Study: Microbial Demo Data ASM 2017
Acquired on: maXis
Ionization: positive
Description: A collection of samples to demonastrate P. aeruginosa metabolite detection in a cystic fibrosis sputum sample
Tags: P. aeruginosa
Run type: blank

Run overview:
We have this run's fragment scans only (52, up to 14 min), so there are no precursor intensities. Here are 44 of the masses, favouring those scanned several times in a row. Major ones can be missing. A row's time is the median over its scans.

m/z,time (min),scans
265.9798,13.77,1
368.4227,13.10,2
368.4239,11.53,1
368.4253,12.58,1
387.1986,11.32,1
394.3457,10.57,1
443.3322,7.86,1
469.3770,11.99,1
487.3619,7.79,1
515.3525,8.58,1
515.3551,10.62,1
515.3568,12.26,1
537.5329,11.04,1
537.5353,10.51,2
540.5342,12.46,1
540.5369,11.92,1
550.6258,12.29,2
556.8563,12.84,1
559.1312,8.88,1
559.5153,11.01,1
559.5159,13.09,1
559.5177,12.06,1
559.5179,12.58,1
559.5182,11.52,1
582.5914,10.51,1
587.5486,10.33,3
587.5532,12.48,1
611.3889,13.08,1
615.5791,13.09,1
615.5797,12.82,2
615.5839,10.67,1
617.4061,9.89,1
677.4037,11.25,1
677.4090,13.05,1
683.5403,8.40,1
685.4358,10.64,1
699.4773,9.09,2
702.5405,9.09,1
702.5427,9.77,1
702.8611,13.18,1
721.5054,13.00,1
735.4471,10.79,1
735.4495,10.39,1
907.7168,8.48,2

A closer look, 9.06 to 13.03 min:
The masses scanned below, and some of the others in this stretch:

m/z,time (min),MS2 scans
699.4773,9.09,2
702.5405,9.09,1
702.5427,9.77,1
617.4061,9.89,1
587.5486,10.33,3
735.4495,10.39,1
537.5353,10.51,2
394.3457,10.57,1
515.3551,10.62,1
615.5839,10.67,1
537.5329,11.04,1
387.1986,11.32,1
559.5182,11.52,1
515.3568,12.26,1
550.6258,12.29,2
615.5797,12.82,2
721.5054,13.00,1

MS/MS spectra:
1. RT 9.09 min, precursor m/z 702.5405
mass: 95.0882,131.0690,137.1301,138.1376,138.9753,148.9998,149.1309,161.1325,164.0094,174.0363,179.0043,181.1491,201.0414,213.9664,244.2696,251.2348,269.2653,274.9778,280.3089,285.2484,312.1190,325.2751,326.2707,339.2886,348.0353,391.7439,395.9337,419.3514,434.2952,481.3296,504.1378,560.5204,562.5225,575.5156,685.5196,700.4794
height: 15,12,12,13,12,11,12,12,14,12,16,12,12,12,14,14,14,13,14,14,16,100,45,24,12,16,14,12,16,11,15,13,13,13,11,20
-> Best ion formula, uncertain: C39H77NO7P+.

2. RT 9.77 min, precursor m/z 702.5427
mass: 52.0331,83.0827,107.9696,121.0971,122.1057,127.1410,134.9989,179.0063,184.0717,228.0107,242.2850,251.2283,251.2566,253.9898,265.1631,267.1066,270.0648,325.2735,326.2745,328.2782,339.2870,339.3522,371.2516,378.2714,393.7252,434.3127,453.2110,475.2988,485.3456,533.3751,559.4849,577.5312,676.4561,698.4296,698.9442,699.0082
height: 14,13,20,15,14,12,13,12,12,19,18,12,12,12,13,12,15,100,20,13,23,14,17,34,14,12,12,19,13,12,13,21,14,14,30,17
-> Best ion formula, uncertain: C39H77NO7P+.

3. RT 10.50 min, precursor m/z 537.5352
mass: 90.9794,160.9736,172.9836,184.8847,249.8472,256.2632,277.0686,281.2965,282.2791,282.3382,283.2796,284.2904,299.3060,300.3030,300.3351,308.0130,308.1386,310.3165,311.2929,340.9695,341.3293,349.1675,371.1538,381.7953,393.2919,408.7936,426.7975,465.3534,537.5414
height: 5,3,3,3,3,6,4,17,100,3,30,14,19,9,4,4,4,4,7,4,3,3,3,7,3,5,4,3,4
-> Tentatively N-[2-(hexadecanoylamino)ethyl]hexadecanamide, CCCCCCCCCCCCCCCC(=O)NCCNC(=O)CCCCCCCCCCCCCCC or a related isomer (C34H68N2O2, [M+H]+). Class: Fatty Acyls.
Annotated peaks: 537.5414 = C34H69N2O2+ (precursor); 299.3060 = C18H39N2O+; 282.2791 = C18H36NO+; 256.2632 = C16H34NO+

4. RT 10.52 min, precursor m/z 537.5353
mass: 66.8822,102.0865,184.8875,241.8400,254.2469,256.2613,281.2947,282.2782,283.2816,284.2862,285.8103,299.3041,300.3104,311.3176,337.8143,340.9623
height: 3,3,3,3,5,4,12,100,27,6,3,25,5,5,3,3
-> Tentatively N-[2-(hexadecanoylamino)ethyl]hexadecanamide, CCCCCCCCCCCCCCCC(=O)NCCNC(=O)CCCCCCCCCCCCCCC or a related isomer (C34H68N2O2, [M+H]+). Class: Fatty Acyls.
Annotated peaks: 282.2782 = C18H36NO+; 281.2947 = C18H37N2+; 254.2469 = C16H32NO+

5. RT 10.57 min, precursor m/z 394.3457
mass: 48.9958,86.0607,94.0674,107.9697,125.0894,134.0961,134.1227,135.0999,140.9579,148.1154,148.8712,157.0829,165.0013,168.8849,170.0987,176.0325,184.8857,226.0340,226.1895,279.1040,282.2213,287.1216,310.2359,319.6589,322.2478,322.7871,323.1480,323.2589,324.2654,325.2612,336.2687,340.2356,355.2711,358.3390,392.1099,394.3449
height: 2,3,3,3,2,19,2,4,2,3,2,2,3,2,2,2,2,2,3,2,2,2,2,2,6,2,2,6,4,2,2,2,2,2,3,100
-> Best ion formula, uncertain: C28H44N+. The call may need more than this one scan.

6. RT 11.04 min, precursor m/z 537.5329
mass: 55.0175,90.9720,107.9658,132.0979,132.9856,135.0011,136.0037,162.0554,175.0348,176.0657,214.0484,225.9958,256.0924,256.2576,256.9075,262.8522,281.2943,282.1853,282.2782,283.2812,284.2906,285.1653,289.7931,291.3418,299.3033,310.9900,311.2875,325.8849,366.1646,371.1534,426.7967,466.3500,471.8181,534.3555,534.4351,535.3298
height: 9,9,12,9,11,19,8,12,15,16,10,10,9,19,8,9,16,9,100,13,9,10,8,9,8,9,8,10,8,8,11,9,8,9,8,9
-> Best ion formula, uncertain: C34H69N2O2+.

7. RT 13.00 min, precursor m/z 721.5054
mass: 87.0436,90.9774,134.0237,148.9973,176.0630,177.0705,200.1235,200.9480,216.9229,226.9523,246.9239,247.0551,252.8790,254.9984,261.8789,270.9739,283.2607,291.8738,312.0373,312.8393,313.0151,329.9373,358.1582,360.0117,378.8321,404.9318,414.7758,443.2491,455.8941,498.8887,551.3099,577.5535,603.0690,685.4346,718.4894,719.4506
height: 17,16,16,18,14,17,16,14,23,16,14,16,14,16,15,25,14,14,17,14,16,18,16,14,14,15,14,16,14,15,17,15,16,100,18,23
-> Best ion formula, uncertain: C44H70N2O4P+. This ion alone may not settle the call. Some main peaks are unassigned, so the spectrum may be mixed.

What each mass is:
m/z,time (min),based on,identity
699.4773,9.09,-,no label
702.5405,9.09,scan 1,tentatively C39H77NO7P+
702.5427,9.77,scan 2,tentatively C39H77NO7P+
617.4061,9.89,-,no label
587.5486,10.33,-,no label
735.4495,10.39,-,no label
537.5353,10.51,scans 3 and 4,"tentatively N-[2-(hexadecanoylamino)ethyl]hexadecanamide or an isomer, C34H68N2O2 [M+H]+, usually a lab contaminant"
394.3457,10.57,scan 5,tentatively C28H44N+
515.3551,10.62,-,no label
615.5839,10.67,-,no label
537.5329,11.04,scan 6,tentatively C34H69N2O2+
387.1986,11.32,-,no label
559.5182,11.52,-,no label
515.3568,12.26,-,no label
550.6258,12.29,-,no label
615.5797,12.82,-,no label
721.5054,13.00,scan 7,tentatively C44H70N2O4P+ (the spectrum may be mixed)